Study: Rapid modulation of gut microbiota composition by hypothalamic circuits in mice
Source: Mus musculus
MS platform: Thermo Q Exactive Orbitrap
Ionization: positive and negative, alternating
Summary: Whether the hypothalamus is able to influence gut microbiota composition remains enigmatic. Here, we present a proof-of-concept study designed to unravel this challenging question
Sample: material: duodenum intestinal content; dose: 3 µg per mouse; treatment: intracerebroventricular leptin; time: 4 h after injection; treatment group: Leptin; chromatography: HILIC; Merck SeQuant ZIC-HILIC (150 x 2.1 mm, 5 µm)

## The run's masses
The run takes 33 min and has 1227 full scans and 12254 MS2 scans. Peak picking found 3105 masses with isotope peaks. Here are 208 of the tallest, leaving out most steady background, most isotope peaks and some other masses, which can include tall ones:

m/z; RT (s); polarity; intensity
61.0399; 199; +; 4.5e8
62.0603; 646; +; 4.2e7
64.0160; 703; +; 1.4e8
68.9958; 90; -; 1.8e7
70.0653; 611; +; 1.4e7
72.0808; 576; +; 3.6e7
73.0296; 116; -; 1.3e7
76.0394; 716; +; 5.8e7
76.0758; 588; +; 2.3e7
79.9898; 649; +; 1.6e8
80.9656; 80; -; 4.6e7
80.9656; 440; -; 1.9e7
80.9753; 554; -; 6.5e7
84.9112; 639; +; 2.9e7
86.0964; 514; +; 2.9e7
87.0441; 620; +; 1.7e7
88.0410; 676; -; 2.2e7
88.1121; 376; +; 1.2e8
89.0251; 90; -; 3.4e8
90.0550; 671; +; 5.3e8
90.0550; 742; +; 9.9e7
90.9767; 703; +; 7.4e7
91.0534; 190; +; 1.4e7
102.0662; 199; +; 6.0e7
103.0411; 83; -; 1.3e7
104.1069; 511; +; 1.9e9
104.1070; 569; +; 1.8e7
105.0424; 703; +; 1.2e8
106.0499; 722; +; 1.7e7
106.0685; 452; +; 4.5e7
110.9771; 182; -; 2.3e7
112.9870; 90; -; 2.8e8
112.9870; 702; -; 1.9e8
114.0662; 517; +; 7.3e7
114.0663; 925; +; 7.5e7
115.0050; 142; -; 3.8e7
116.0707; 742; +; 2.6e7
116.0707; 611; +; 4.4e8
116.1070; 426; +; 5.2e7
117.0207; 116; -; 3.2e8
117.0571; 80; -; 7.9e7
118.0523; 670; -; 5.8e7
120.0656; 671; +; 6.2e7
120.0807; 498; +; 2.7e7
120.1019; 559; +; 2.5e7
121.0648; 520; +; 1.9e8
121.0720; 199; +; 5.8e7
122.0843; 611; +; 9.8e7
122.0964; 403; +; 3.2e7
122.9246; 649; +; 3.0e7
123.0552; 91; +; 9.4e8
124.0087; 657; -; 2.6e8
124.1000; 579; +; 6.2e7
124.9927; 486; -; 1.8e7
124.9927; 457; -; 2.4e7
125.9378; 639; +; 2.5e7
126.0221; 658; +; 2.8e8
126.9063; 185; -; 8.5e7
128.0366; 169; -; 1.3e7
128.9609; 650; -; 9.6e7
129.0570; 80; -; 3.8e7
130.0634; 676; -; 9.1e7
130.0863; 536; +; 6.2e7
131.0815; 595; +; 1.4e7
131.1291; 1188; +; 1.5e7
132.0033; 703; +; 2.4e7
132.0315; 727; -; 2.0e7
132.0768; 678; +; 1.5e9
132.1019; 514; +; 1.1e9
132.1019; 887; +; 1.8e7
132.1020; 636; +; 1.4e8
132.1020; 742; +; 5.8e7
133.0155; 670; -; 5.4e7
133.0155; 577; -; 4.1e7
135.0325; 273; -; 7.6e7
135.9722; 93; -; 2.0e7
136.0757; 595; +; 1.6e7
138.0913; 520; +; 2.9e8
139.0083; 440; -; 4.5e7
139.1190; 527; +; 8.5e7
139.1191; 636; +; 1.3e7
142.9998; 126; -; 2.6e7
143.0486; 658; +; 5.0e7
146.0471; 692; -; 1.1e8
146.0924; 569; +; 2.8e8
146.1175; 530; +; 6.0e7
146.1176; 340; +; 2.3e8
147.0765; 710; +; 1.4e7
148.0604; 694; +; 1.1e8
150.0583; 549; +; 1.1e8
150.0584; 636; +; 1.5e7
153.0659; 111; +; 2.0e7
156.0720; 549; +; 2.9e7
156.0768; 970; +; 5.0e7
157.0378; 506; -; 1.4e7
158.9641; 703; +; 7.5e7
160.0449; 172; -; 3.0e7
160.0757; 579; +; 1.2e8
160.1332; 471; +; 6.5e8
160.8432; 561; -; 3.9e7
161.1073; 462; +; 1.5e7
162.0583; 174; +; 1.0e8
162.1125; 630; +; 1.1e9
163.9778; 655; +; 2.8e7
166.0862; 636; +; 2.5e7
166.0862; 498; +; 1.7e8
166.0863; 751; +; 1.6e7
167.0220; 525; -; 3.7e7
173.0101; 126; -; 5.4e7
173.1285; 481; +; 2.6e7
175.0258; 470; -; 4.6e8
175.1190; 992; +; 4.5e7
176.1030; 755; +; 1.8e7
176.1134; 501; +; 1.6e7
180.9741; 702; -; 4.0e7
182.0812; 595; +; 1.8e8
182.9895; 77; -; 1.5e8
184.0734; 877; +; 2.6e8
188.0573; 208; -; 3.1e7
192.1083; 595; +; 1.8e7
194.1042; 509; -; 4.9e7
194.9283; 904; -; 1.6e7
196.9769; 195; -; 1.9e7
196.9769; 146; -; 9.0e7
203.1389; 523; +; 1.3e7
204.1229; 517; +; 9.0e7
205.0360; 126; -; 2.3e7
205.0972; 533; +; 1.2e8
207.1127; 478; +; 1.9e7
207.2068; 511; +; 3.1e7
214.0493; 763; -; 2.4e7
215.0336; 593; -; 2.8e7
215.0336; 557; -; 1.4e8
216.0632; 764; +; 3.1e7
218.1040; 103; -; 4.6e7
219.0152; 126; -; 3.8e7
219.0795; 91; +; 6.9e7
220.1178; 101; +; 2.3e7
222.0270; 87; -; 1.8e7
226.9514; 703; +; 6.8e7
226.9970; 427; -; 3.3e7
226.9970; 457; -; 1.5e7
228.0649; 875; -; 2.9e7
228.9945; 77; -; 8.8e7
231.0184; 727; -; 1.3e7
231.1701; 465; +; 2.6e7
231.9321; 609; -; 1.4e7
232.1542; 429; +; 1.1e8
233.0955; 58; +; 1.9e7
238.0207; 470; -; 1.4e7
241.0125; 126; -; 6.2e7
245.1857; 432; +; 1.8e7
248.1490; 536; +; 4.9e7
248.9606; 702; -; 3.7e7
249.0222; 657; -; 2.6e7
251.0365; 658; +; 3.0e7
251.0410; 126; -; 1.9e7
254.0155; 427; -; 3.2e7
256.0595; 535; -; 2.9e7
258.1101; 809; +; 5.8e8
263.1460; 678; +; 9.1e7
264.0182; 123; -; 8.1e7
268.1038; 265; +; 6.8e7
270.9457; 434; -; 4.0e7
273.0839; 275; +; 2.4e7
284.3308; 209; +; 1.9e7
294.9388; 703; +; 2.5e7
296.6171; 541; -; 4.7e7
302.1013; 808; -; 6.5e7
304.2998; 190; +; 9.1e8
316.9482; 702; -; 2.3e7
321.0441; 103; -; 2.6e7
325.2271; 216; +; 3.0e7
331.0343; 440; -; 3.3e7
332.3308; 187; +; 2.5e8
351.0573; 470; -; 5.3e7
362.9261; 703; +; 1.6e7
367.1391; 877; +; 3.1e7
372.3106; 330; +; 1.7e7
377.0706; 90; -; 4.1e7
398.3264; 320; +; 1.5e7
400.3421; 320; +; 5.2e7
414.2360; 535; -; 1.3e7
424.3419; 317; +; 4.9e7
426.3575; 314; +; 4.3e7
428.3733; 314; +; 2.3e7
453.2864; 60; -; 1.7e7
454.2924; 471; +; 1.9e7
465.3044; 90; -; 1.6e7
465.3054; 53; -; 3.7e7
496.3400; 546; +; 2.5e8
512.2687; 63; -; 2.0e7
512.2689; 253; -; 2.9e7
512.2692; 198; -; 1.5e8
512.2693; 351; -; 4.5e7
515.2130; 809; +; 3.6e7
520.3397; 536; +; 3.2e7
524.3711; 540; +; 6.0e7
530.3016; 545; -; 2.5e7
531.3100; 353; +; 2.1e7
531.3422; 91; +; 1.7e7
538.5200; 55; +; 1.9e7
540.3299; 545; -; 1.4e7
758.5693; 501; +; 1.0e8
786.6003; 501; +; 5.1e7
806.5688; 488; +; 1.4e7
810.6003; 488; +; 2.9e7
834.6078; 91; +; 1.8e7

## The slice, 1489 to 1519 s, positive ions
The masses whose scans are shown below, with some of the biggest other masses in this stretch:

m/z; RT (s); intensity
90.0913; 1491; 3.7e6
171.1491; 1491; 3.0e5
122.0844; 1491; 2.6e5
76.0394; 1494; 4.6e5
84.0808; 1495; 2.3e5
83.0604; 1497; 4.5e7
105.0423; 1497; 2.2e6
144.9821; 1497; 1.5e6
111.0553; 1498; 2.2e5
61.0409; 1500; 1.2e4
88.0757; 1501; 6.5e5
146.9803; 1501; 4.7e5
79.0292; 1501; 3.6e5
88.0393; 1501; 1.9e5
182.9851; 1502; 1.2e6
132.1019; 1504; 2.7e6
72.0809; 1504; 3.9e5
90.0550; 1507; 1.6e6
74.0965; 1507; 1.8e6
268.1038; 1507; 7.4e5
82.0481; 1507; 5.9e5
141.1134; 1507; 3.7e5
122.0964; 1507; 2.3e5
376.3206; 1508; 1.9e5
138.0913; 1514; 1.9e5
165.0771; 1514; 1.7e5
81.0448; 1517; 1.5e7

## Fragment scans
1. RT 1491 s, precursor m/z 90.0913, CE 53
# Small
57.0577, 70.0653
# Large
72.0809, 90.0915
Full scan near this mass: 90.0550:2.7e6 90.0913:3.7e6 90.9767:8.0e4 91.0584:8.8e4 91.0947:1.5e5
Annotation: Likely Dimethylethanolamine, CN(C)CCO (C4H11NO, [M+H]+).
Candidates for C4H11NO [M+H]+, with the chance of each:
  Dimethylethanolamine, CN(C)CCO 77%
  none of these 23%
Fragment ions:
  m/z 72.0809 C4H10N+
  m/z 90.0915 C4H12NO+ precursor

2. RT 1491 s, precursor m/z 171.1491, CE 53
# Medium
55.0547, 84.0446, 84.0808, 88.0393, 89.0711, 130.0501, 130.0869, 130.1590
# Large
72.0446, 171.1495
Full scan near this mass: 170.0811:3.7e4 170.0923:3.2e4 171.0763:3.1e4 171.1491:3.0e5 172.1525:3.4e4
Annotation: Tentatively 3-Cyclohexyl-1,1-dimethylurea, CN(C)C(=O)NC1CCCCC1 (C9H18N2O, [M+H]+).
Candidates for C9H18N2O [M+H]+, with the chance of each:
  3-Cyclohexyl-1,1-dimethylurea, CN(C)C(=O)NC1CCCCC1 61%
  N,N,4,4,6-pentamethyl-5,6-dihydro-1,3-oxazin-2-amine, CC1CC(C)(C)N=C(N(C)C)O1 10%
  none of these 29%
Fragment ions:
  m/z 55.0547 C4H7+
  m/z 72.0446 C3H6NO+
  m/z 84.0446 C4H6NO+
  m/z 84.0808 C5H10N+
  m/z 89.0711 C3H9N2O+
  m/z 171.1495 C9H19N2O+ precursor

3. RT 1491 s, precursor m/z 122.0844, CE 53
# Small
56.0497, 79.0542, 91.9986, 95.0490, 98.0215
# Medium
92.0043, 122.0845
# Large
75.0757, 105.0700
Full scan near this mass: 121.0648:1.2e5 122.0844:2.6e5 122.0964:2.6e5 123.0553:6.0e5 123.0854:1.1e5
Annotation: Low-mass fragments fit 79.0542 C6H7+, 56.0497 C3H6N+. The spectrum may be mixed.

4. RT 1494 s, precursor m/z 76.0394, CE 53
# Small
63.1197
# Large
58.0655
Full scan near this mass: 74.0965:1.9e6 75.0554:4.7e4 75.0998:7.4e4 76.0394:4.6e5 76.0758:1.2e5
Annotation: Ion formula C2H6NO2+; adduct and structure open. A better scan would help confirm this. Some main peaks are unassigned, so the spectrum may be mixed.

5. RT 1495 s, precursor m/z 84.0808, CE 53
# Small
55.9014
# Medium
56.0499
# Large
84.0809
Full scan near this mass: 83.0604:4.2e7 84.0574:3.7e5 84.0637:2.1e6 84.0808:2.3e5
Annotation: Likely formula C5H9N ([M+H]+, ion C5H10N+). A better scan would help confirm this. The spectrum may be mixed.
Candidates for C5H9N [M+H]+, with the chance of each:
  Pentanenitrile, CCCCC#N 13%
  none of these 87%
Fragment ions:
  m/z 56.0499 C3H6N+
  m/z 84.0809 C5H10N+ precursor

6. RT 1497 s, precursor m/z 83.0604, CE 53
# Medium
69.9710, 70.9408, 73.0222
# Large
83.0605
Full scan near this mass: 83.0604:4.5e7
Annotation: Best ion formula, uncertain: C4H7N2+. May be an in-source fragment.

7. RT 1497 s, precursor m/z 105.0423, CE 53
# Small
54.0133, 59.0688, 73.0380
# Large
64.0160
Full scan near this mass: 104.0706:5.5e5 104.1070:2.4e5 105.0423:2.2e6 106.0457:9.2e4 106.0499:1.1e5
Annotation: Best ion formula, uncertain: C4H6N2Na+.
Fragment ions:
  m/z 64.0160 C2H3NNa+

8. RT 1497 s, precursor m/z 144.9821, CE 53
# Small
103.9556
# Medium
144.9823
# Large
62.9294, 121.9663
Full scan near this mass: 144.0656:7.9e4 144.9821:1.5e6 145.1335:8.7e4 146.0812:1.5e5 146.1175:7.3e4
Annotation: Reads as inorganic or metal-containing ion.

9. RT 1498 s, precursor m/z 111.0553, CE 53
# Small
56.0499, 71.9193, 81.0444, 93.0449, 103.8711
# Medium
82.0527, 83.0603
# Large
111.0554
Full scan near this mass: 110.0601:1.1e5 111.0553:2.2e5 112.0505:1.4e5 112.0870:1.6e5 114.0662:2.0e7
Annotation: Likely Imidazole-4-acetaldehyde, O=CCc1c[nH]cn1 (C5H6N2O, [M+H]+).
Candidates for C5H6N2O [M+H]+, with the chance of each:
  Imidazole-4-acetaldehyde, O=CCc1c[nH]cn1 80%
  none of these 20%
Fragment ions:
  m/z 56.0499 C3H6N+
  m/z 81.0444 C4H5N2+
  m/z 83.0603 C4H7N2+
  m/z 93.0449 C5H5N2+
  m/z 111.0554 C5H7N2O+ precursor

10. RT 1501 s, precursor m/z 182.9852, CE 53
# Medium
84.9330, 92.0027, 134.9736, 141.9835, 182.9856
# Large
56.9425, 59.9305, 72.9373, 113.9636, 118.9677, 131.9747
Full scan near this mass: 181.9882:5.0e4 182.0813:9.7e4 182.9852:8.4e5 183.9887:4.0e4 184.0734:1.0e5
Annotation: Reads as inorganic or metal-containing ion.

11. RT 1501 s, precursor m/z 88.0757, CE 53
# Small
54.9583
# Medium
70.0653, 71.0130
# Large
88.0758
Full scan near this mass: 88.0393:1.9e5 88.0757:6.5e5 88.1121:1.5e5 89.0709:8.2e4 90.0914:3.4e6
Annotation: Likely formula C4H9NO ([M+H]+, ion C4H10NO+).
Candidates for C4H9NO [M+H]+, with the chance of each:
  2-(1-Aziridinyl)ethanol, OCCN1CC1 26%
  1-aminocyclobutan-1-ol, NC1(O)CCC1 5%
  1-(methylamino)prop-2-en-1-ol, C=CC(O)NC 3%
  none of these 66%
Fragment ions:
  m/z 70.0653 C4H8N+
  m/z 88.0758 C4H10NO+ precursor

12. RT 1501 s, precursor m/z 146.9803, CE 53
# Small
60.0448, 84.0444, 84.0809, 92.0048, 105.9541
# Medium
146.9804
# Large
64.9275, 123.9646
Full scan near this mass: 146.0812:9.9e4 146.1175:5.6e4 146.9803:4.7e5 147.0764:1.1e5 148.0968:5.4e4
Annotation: Reads as inorganic or metal-containing ion.

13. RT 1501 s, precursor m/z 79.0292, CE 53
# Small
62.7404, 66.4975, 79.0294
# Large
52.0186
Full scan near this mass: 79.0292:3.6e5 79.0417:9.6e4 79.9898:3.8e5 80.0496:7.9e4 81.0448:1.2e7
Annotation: Likely formula C4H2N2 ([M+H]+, ion C4H3N2+). A better scan would help confirm this.
Fragment ions:
  m/z 52.0186 C3H2N+
  m/z 79.0294 C4H3N2+ precursor

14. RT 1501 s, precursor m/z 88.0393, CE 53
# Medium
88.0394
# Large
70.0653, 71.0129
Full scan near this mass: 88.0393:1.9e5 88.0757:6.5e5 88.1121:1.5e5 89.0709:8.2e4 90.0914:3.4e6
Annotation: Ion formula C3H6NO2+; adduct and structure open. The spectrum may be mixed.

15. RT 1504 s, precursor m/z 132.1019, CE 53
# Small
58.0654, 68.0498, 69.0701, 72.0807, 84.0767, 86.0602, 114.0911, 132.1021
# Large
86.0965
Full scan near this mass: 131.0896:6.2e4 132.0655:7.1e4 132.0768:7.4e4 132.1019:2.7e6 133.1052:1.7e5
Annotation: [M+H]+ of C6H13NO2; a weak lead is Isoleucine, CCC(C)C(N)C(=O)O or something close to it.
Candidates for C6H13NO2 [M+H]+, with the chance of each:
  Isoleucine, CCC(C)C(N)C(=O)O 34%
  Leucine, CC(C)CC(N)C(=O)O 9%
  Norleucine, CCCCC(N)C(=O)O 3%
  none of these 54%
Fragment ions:
  m/z 58.0654 C3H8N+
  m/z 69.0701 C5H9+
  m/z 72.0807 C4H10N+
  m/z 86.0602 C4H8NO+
  m/z 86.0965 C5H12N+
  m/z 132.1021 C6H14NO2+ precursor

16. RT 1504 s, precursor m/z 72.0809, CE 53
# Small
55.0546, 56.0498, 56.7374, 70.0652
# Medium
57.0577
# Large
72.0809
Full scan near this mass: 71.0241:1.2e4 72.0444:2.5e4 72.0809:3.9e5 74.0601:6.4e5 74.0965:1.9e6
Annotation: Ion formula C4H10N+; adduct and structure open.
Fragment ions:
  m/z 55.0546 C4H7+
  m/z 56.0498 C3H6N+
  m/z 72.0809 C4H10N+ precursor

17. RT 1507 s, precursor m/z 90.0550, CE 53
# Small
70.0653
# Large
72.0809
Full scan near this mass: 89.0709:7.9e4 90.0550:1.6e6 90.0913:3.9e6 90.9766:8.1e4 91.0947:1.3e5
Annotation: Ion formula C3H8NO2+; adduct and structure open. Some main peaks are unassigned, so the spectrum may be mixed. The spectrum may be mixed.

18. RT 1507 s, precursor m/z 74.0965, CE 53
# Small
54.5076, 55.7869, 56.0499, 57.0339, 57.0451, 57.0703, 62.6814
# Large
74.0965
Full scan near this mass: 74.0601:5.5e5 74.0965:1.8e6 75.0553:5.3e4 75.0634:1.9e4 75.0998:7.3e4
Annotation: Ion formula C4H12N+; adduct and structure open.

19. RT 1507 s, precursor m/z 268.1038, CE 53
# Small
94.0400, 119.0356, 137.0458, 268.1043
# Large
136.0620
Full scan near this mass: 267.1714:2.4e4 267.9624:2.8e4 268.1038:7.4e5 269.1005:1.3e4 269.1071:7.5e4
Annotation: Likely Adenosine, Nc1ncnc2c1ncn2C1OC(CO)C(O)C1O (C10H13N5O4, [M+H]+). Likely class: Purine nucleosides.
Candidates for C10H13N5O4 [M+H]+, with the chance of each:
  Adenosine, Nc1ncnc2c1ncn2C1OC(CO)C(O)C1O 84%
  none of these 16%
Fragment ions:
  m/z 94.0400 C4H4N3+
  m/z 119.0356 C5H3N4+
  m/z 136.0620 C5H6N5+ protonated adenine
  m/z 137.0458 C5H5N4O+
  m/z 268.1043 C10H14N5O4+ precursor

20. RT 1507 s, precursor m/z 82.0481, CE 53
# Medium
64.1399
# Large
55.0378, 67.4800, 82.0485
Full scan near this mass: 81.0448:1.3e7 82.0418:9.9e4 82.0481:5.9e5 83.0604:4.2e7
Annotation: Ion formula C4H5N2+; adduct and structure open. What was isolated is the M+1 isotope of that ion.

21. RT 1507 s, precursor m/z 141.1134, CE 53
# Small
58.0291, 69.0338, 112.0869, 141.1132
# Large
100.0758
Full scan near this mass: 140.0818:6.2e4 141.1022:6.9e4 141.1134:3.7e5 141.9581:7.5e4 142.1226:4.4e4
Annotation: Ion formula C6H13N4+; adduct and structure open.

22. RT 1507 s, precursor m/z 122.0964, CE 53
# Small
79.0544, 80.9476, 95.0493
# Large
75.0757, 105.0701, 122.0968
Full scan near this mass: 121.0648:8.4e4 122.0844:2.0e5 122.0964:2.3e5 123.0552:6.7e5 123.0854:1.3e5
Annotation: Ion formula C8H12N+; adduct and structure open. The spectrum may be mixed.

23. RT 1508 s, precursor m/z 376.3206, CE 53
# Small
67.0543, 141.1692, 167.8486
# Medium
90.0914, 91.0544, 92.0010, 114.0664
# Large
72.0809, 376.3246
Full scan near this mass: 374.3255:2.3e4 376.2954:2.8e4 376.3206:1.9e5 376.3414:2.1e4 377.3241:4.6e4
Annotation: Low-mass fragments fit 114.0664 C4H8N3O+, 91.0544 C7H7+, 90.0914 C4H12NO+, 72.0809 C4H10N+, 67.0543 C5H7+.

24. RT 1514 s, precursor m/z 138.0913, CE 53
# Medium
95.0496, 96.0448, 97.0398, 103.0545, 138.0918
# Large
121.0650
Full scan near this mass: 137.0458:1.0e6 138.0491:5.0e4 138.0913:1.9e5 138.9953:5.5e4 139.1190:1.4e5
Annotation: Likely formula C8H11NO ([M+H]+, ion C8H12NO+).
Candidates for C8H11NO [M+H]+, with the chance of each:
  Tyramine, NCCc1ccc(O)cc1 28%
  m-Tyramine, NCCc1cccc(O)c1 4%
  none of these 68%
Fragment ions:
  m/z 95.0496 C6H7O+
  m/z 96.0448 C5H6NO+
  m/z 103.0545 C8H7+
  m/z 121.0650 C8H9O+
  m/z 138.0918 C8H12NO+ precursor

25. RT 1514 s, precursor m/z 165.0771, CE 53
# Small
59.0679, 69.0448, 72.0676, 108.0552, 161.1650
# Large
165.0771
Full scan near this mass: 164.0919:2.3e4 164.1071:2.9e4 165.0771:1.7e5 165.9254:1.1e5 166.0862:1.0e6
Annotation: Likely formula C7H8N4O ([M+H]+, ion C7H9N4O+).

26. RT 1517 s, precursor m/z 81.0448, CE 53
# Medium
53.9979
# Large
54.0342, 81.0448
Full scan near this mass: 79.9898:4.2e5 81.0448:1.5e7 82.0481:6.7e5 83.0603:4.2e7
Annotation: Likely formula C4H4N2 ([M+H]+, ion C4H5N2+).
Candidates for C4H4N2 [M+H]+, with the chance of each:
  Pyrimidine, c1cncnc1 29%
  Pyridazine, c1ccnnc1 7%
  Pyrazine, c1cnccn1 7%
  none of these 57%
Fragment ions:
  m/z 54.0342 C3H4N+
  m/z 81.0448 C4H5N2+ precursor

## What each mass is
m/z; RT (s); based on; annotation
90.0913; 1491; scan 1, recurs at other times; likely Dimethylethanolamine, C4H11NO [M+H]+ (perhaps background, or a peak's tail)
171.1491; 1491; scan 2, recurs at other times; tentatively 3-Cyclohexyl-1,1-dimethylurea, C9H18N2O [M+H]+ (perhaps background, or a peak's tail)
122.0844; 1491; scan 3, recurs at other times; no label (perhaps background, or a peak's tail)
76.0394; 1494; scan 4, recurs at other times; probably C2H6NO2+ (the spectrum may be mixed) (perhaps background, or a peak's tail)
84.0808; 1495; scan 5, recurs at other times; probably C5H9N [M+H]+ (the spectrum may be mixed) (perhaps background, or a peak's tail)
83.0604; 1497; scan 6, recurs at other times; tentatively C4H7N2+ (perhaps background, or a peak's tail)
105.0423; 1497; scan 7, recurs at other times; tentatively C4H6N2Na+ (perhaps background, or a peak's tail)
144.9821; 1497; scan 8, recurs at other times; probably an inorganic or metal-containing ion (perhaps background, or a peak's tail)
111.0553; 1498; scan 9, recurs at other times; likely Imidazole-4-acetaldehyde, C5H6N2O [M+H]+ (perhaps background, or a peak's tail)
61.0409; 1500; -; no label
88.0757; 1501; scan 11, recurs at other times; probably C4H9NO [M+H]+ (perhaps background, or a peak's tail)
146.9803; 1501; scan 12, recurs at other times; probably an inorganic or metal-containing ion (perhaps background, or a peak's tail)
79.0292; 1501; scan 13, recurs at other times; probably C4H2N2 [M+H]+ (perhaps background, or a peak's tail)
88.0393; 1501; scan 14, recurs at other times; probably C3H6NO2+ (the spectrum may be mixed) (perhaps background, or a peak's tail)
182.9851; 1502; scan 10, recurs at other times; probably an inorganic or metal-containing ion (perhaps background, or a peak's tail)
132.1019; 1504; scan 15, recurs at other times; tentatively Isoleucine or an isomer, C6H13NO2 [M+H]+ (perhaps background, or a peak's tail)
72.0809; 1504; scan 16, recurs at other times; C4H10N+ (perhaps background, or a peak's tail)
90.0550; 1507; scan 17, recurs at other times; probably C3H8NO2+ (the spectrum may be mixed) (perhaps background, or a peak's tail)
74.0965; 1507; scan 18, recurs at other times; probably C4H12N+ (perhaps background, or a peak's tail)
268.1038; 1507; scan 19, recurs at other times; likely Adenosine, C10H13N5O4 [M+H]+ (perhaps background, or a peak's tail)
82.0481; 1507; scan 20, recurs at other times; perhaps an isotope peak of C4H5N2+ (perhaps background, or a peak's tail)
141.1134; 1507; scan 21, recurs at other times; probably C6H13N4+ (perhaps background, or a peak's tail)
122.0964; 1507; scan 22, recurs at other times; probably C8H12N+ (the spectrum may be mixed) (perhaps background, or a peak's tail)
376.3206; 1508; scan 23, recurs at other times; no label (perhaps background, or a peak's tail)
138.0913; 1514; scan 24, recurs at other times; probably C8H11NO [M+H]+ (perhaps background, or a peak's tail)
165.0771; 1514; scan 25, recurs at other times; probably C7H8N4O [M+H]+ (perhaps background, or a peak's tail)
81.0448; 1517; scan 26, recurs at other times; probably C4H4N2 [M+H]+ (perhaps background, or a peak's tail)